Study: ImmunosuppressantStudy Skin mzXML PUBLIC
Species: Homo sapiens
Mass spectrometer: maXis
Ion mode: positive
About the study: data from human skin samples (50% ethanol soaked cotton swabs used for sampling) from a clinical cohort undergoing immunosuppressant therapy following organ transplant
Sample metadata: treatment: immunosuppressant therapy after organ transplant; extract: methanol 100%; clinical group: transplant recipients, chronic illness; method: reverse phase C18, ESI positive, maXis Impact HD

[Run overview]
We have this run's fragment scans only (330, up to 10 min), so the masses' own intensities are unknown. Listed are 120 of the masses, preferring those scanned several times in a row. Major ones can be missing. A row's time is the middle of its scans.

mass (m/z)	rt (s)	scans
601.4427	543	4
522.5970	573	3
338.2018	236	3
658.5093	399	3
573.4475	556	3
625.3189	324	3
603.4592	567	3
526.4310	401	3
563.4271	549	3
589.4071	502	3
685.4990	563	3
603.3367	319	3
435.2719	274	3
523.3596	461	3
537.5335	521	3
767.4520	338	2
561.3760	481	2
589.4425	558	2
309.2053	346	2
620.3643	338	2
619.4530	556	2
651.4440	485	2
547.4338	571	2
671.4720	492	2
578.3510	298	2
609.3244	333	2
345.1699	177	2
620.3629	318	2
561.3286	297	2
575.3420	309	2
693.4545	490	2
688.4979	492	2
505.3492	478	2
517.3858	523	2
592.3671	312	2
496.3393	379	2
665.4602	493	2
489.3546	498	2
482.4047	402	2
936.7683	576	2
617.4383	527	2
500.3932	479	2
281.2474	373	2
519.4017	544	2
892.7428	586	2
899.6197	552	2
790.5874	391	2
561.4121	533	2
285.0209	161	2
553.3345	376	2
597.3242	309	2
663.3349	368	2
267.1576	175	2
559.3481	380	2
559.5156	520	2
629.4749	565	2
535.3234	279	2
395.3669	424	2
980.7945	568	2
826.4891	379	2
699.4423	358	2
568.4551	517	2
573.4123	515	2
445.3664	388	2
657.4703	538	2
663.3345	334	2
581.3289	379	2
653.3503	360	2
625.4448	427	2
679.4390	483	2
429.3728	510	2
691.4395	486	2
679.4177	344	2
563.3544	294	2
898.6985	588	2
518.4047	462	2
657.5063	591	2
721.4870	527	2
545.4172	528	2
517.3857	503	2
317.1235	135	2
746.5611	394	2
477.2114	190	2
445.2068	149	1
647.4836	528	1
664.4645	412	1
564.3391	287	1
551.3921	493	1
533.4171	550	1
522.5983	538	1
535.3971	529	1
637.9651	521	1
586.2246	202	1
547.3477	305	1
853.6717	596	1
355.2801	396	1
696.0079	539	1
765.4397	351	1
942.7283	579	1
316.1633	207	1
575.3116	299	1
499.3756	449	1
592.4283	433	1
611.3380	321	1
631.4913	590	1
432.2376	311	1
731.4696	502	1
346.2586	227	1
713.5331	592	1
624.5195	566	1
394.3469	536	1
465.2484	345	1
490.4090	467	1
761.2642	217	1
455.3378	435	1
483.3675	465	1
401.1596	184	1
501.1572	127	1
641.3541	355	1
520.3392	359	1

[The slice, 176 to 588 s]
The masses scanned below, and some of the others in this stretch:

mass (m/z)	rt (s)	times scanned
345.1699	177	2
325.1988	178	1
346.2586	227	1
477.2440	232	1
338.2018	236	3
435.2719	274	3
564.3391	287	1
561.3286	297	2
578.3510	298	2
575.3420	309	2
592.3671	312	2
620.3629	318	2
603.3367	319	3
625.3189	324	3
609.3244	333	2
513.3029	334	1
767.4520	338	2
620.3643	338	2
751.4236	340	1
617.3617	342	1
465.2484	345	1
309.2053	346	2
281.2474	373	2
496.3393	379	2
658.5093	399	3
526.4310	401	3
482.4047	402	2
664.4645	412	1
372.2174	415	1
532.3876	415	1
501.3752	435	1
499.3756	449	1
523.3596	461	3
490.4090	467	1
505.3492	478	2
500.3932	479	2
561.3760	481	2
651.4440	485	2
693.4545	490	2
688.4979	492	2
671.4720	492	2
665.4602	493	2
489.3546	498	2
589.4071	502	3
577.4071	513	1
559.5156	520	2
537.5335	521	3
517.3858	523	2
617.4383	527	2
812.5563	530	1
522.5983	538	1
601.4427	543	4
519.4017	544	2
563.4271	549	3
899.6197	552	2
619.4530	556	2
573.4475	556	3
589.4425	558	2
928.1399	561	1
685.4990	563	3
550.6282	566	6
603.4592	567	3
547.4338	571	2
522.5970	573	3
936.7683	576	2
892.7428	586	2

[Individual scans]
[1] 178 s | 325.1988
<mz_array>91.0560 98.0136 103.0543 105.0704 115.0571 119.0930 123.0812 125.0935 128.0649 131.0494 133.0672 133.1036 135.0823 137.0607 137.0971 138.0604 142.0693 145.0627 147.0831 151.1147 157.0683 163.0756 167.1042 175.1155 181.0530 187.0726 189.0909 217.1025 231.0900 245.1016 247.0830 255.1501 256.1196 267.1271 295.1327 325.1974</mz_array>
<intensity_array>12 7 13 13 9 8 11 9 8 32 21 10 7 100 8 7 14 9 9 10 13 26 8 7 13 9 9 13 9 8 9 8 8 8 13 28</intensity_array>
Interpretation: Ion formula probably C18H29O5+. This scan alone may not settle the call.
Ranked candidates for C18H28O5 [M+H]+: COc1cc(CCC(O)CC2(O)CCCCC2CO)ccc1O 15%; CCCCCCOCCC(=O)C(O)Cc1ccc(O)c(OC)c1 6%; none of these 79%
Assigned peaks: 325.1974 C18H29O5+ (precursor); 163.0756 C10H11O2+; 137.0971 C9H13O+; 137.0607 C8H9O2+; 131.0494 C9H7O+; 123.0812 C8H11O+; 105.0704 C8H9+; 103.0543 C8H7+

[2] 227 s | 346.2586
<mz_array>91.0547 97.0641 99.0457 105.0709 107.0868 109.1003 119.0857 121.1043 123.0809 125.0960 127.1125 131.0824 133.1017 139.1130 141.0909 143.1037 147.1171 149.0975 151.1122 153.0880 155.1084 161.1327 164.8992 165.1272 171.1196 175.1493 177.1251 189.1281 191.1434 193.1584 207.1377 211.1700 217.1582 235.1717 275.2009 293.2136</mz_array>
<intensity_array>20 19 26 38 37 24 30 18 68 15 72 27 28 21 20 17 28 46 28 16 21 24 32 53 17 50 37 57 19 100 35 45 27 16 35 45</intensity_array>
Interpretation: Likely formula C18H32O5 ([M+NH4]+, ion C18H36NO5+).
Assigned peaks: 275.2009 C18H27O2+; 217.1582 C15H21O+; 211.1700 C13H23O2+; 189.1281 C13H17O+; 175.1493 C13H19+; 165.1272 C11H17O+; 161.1327 C12H17+; 151.1122 C10H15O+; 147.1171 C11H15+; 141.0909 C8H13O2+; 133.1017 C10H13+; 127.1125 C8H15O+; 125.0960 C8H13O+; 123.0809 C8H11O+; 119.0857 C9H11+; 109.1003 C8H13+; 105.0709 C8H9+; 97.0641 C6H9O+; 91.0547 C7H7+

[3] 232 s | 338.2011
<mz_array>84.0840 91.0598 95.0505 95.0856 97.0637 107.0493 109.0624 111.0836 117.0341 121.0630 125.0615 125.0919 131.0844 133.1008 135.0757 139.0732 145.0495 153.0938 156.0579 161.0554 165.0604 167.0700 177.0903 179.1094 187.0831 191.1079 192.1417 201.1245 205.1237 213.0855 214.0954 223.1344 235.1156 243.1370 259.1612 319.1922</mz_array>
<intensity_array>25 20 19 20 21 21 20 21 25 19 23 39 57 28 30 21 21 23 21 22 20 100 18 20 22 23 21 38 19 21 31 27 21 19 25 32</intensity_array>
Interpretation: Low-mass fragments fit 133.1008 C10H13+, 95.0856 C7H11+. No formula scored well. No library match.

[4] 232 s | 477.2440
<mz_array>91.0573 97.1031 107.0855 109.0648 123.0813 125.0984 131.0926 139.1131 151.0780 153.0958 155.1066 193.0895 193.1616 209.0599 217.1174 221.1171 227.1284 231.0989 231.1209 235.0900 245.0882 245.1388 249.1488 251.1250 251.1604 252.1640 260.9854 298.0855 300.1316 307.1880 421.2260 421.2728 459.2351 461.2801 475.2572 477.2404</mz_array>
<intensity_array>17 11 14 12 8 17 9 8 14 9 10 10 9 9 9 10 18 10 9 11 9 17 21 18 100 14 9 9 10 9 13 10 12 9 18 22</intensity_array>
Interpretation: Precursor loses H2O to 459.2351. Low-mass fragments fit 123.0813 C8H11O+, 107.0855 C8H11+. Tentative formulas, best first: C22H41N2O5S2+, score 0.11. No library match.

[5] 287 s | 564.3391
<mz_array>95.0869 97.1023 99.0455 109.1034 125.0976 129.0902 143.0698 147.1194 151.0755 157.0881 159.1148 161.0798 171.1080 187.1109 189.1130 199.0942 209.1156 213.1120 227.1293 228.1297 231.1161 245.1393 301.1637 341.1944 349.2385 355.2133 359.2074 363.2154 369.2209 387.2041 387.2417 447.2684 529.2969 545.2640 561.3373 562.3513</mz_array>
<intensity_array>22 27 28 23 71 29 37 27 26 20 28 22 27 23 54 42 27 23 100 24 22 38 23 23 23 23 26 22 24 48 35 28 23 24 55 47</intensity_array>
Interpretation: Low-mass fragments fit 97.1023 C7H13+. No formula scored well. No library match.

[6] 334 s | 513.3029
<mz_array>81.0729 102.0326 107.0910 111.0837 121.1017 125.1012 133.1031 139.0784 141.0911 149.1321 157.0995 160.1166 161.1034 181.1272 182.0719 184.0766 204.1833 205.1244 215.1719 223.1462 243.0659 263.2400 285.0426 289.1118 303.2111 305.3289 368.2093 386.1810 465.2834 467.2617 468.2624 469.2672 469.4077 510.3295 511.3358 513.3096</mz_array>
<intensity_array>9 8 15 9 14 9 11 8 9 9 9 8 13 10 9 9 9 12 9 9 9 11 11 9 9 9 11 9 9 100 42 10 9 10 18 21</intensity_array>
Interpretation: Precursor loses C2H6O to 467.2617. Low-mass fragments fit 149.1321 C11H17+, 121.1017 C9H13+. No formula scored well. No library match.

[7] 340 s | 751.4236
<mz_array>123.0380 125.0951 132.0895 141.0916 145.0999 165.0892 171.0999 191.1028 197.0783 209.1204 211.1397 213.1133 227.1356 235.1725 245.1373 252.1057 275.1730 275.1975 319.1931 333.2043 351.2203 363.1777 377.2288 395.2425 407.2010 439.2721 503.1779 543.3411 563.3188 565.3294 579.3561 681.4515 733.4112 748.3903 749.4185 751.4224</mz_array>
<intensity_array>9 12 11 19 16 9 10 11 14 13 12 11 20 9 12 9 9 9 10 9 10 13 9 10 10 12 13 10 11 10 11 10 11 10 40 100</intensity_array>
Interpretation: Precursor loses H2O to 733.4112. Low-mass fragments fit 141.0916 C8H13O2+. No formula scored well. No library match.

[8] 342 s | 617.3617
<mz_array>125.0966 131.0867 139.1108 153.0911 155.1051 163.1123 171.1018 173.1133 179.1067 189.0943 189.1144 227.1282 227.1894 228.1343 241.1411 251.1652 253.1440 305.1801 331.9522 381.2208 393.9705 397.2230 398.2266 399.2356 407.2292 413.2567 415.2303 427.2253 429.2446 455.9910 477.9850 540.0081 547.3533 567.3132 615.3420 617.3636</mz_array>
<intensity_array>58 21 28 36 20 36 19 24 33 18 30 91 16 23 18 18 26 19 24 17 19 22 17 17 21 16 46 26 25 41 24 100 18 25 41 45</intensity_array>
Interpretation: Low-mass fragments fit 163.1123 C11H15O+, 125.0966 C8H13O+. No formula scored well. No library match.

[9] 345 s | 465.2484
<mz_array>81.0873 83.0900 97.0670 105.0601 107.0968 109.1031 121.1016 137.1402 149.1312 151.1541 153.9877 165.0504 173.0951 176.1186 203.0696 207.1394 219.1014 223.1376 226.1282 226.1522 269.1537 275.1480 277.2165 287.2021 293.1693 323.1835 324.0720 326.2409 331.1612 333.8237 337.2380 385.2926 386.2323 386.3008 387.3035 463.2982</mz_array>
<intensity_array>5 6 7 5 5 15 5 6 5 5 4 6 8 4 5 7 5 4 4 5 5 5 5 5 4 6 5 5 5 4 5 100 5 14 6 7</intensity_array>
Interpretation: Likely formula C20H42O8S ([M+Na]+, ion C20H42NaO8S+). This scan alone may not settle the call.
Ranked candidates for C20H42O8S [M+Na]+: CCCCCCCCCCCCOCCOCCOCCOCCOS(=O)(=O)O 17%; none of these 83%
Assigned peaks: 385.2926 C20H42NaO5+ (SO3 lost); 277.2165 C18H29O2+; 275.1480 C11H24NaO6+; 269.1537 C13H26NaO2S+; 223.1376 C10H23O3S+; 219.1014 C13H15O3+; 207.1394 C13H19O2+; 173.0951 C12H13O+; 121.1016 C9H13+

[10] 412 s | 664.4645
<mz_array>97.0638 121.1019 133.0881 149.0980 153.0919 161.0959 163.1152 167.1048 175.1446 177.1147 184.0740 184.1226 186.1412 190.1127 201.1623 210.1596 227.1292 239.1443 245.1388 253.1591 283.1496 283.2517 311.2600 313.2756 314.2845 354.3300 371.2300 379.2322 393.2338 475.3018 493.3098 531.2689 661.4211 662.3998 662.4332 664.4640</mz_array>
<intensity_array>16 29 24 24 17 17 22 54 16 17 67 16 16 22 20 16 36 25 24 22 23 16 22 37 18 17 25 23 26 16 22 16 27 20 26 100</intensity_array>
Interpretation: Low-mass fragments fit 153.0919 C9H13O2+, 121.1019 C9H13+. No formula scored well. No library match.

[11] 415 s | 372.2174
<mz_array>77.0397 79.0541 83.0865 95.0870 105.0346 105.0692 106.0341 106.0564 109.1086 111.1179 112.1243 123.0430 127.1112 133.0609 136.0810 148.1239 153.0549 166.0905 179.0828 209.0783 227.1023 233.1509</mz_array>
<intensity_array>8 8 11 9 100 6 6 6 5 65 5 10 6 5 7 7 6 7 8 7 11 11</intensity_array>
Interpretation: Low-mass fragments fit 111.1179 C8H15+, 105.0692 C8H9+, 83.0865 C6H11+, 79.0541 C6H7+. No formula scored well. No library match.

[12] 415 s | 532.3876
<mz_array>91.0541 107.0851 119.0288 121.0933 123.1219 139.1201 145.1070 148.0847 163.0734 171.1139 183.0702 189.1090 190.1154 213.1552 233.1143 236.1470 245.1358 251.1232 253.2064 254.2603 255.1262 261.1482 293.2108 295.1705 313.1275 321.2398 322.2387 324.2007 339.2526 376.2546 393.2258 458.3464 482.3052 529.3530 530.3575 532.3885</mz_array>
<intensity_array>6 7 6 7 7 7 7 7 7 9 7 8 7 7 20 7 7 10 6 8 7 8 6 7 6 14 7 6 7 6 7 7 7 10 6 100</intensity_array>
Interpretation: Low-mass fragments fit 107.0851 C8H11+, 91.0541 C7H7+. Often a marker: 91.0541 (benzyl or tropylium); isomers are possible. No formula scored well. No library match.

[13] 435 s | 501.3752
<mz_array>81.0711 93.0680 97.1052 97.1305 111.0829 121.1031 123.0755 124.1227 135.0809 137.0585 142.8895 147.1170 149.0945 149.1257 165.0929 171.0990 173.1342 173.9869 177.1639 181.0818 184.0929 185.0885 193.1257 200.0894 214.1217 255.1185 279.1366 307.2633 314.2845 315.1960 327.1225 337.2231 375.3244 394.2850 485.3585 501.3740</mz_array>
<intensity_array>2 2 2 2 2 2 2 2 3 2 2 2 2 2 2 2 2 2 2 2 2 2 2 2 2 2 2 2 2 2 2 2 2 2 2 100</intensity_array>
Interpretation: Ion formula probably C26H54NaO7+. Another ion of the same compound would help confirm this.

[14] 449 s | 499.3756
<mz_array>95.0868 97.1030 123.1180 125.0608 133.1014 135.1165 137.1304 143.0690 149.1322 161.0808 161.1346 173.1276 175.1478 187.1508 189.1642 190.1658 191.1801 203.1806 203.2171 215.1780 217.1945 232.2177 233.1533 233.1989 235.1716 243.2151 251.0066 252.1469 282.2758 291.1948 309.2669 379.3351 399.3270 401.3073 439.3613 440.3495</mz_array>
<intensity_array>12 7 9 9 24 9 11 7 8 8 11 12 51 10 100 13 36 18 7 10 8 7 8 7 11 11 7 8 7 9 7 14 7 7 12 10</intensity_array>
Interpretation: Ion formula probably C32H51O4+. This scan alone may not settle the call.
Assigned peaks: 401.3073 C26H41O3+ (C6H10O lost); 399.3270 C27H43O2+; 379.3351 C28H43+; 291.1948 C18H27O3+; 233.1533 C15H21O2+; 217.1945 C16H25+; 203.1806 C15H23+; 191.1801 C14H23+; 189.1642 C14H21+; 175.1478 C13H19+; 161.0808 C7H13O4+; 149.1322 C11H17+; 135.1165 C10H15+; 133.1014 C10H13+; 125.0608 C7H9O2+

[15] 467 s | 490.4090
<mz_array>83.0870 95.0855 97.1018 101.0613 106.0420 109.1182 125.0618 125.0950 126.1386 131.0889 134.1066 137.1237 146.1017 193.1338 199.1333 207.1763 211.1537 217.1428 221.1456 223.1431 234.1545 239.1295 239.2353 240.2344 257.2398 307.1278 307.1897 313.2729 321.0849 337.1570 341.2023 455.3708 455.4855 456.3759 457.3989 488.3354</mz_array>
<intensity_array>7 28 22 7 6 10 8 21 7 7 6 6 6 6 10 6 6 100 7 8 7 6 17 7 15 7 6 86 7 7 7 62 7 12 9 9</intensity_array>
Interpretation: Ion formula probably C27H56NO6+. Another ion of the same compound would help confirm this.
Assigned peaks: 455.3708 C27H51O5+ (H2O + NH3 lost); 313.2729 C19H37O3+; 239.1295 C13H19O4+; 217.1428 C11H21O4+; 199.1333 C11H19O3+; 97.1018 C7H13+; 95.0855 C7H11+

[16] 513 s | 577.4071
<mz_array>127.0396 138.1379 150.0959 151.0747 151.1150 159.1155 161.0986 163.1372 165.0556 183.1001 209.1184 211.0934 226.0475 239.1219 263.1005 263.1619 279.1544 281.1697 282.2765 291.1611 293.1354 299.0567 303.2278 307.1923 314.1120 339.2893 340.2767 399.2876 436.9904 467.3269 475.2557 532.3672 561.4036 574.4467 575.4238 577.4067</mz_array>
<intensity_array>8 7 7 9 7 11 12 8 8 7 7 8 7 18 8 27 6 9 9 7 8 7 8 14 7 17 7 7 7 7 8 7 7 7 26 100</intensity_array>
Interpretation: Low-mass fragments fit 127.0396 C6H7O3+. No formula scored well. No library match.

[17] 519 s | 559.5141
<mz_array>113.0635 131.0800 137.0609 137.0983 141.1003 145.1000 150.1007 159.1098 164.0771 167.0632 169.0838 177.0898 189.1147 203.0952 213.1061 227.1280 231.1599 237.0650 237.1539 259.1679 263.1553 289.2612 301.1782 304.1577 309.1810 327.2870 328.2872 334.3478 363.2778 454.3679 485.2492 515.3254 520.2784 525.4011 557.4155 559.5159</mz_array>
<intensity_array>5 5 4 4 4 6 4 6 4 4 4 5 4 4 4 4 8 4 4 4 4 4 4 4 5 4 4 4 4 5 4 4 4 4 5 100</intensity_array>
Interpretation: Composition C34H68N2NaO2+; not identified further. Another ion of the same compound would help confirm this.

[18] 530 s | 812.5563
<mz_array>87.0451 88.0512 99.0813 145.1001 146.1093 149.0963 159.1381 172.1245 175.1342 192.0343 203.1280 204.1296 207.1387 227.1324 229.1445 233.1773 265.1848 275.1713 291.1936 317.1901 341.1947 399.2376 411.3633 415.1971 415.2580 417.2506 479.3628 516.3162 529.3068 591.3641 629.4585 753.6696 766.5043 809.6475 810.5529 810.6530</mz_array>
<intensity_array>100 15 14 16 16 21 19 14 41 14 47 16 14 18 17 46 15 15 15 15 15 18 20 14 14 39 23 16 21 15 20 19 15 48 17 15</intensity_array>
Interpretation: Low-mass fragments fit 99.0813 C6H11O+, 87.0451 C4H7O2+. No formula scored well. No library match.

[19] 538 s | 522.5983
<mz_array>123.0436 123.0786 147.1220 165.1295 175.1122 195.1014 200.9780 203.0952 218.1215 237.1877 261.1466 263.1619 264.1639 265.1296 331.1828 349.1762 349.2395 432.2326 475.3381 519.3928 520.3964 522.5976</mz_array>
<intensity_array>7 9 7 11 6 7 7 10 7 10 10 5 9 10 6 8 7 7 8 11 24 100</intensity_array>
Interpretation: Ion formula probably C36H76N+. This scan alone may not settle the call.

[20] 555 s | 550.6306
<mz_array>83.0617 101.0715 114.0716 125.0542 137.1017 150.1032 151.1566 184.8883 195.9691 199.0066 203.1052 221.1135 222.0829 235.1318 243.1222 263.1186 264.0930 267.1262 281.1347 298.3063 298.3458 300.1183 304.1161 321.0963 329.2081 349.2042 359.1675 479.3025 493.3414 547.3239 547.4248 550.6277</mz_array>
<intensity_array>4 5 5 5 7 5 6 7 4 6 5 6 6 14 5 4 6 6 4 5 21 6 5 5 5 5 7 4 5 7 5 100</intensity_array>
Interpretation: Ion formula probably C38H80N+.

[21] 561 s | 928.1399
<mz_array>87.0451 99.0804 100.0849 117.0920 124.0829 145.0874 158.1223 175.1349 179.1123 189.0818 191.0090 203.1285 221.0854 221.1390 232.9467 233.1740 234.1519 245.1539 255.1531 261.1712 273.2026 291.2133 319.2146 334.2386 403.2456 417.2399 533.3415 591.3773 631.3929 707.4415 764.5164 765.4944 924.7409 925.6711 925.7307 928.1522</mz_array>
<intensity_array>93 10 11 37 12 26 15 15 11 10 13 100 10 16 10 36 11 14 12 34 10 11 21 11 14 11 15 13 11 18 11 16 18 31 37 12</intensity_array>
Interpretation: Low-mass fragments fit 117.0920 C6H13O2+, 87.0451 C4H7O2+. No formula scored well. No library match.

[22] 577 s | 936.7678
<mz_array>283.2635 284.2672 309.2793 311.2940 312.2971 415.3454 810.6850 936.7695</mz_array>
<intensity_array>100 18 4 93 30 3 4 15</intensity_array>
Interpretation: [M+NH4]+ of C52H102O12; probably CCCCCCCCCCCCCCCCCC(=O)OCCOCCOCCOCCOCCOCCOCCOCCOCCOC(=O)CCCCCCCCCCCCCCC or a near isomer. Class: Glycerolipids.
Assigned peaks: 936.7695 C52H106NO12+ (precursor); 311.2940 C20H39O2+; 283.2635 C18H35O2+

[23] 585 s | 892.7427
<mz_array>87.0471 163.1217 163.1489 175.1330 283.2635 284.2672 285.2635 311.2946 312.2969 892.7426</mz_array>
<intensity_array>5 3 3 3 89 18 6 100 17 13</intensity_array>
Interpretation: [M+NH4]+ of C50H98O11; probably CCCCCCCCCCCCCCCCCC(=O)OCCOCCOCCOCCOCCOCCOCCOCCOC(=O)CCCCCCCCCCCCCCC or a near isomer. Class: Glycerolipids.
Assigned peaks: 892.7426 C50H102NO11+ (precursor); 311.2946 C20H39O2+; 283.2635 C18H35O2+

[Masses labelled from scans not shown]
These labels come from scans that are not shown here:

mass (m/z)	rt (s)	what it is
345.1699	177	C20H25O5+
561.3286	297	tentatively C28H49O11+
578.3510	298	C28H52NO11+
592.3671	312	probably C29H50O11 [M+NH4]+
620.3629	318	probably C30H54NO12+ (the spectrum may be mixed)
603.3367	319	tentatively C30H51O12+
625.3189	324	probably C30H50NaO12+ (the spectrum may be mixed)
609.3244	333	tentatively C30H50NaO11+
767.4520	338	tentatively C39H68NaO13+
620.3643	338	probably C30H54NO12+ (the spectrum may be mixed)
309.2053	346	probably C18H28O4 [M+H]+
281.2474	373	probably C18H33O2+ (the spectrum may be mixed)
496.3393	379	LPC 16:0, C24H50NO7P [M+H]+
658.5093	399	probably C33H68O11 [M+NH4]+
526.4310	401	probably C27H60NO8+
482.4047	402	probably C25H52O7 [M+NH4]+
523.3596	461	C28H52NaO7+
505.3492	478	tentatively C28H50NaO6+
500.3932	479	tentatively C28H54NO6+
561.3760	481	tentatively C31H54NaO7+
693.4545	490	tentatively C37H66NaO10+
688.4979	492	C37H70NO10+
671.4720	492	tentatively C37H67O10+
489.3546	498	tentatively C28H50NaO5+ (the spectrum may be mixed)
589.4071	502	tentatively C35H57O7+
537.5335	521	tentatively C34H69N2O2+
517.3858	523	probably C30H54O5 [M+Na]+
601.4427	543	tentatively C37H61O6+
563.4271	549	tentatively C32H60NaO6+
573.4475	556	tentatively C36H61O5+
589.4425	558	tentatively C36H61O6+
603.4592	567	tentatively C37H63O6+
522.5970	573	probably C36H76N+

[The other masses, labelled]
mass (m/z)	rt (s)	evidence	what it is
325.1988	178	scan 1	tentatively C18H29O5+
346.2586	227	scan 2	probably C18H32O5 [M+NH4]+
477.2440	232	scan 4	not assigned
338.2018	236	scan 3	not assigned
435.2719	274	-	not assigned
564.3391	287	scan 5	not assigned
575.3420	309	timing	probably [M+H]+ of the molecule that gives 592.3671 (C29H50O11)
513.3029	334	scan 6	not assigned
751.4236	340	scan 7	not assigned
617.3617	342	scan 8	not assigned
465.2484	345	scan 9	probably C20H42O8S [M+Na]+
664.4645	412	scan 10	not assigned
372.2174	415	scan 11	not assigned
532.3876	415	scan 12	not assigned
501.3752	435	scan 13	tentatively C26H54NaO7+
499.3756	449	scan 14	tentatively C32H51O4+
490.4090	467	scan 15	tentatively C27H56NO6+
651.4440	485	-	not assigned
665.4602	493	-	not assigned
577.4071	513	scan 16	not assigned
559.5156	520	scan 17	probably C34H68N2NaO2+
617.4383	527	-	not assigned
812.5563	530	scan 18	not assigned
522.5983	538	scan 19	tentatively C36H76N+
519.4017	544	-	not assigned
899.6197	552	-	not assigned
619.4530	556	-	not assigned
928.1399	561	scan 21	not assigned
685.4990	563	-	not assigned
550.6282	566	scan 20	tentatively C38H80N+
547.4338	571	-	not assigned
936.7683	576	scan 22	likely CCCCCCCCCCCCCCCCCC(=O)OCCOCCOCCOCCOCCOCCOCCOCCOCCOC(=O)CCCCCCCCCCCCCCC or an isomer, C52H102O12 [M+NH4]+, usually a lab contaminant
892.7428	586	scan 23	likely CCCCCCCCCCCCCCCCCC(=O)OCCOCCOCCOCCOCCOCCOCCOCCOC(=O)CCCCCCCCCCCCCCC or an isomer, C50H98O11 [M+NH4]+, usually a lab contaminant

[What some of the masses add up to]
- At 312 s, 2 masses probably come from one molecule, C29H50O11: 592.3671 [M+NH4]+ and 575.3420 [M+H]+.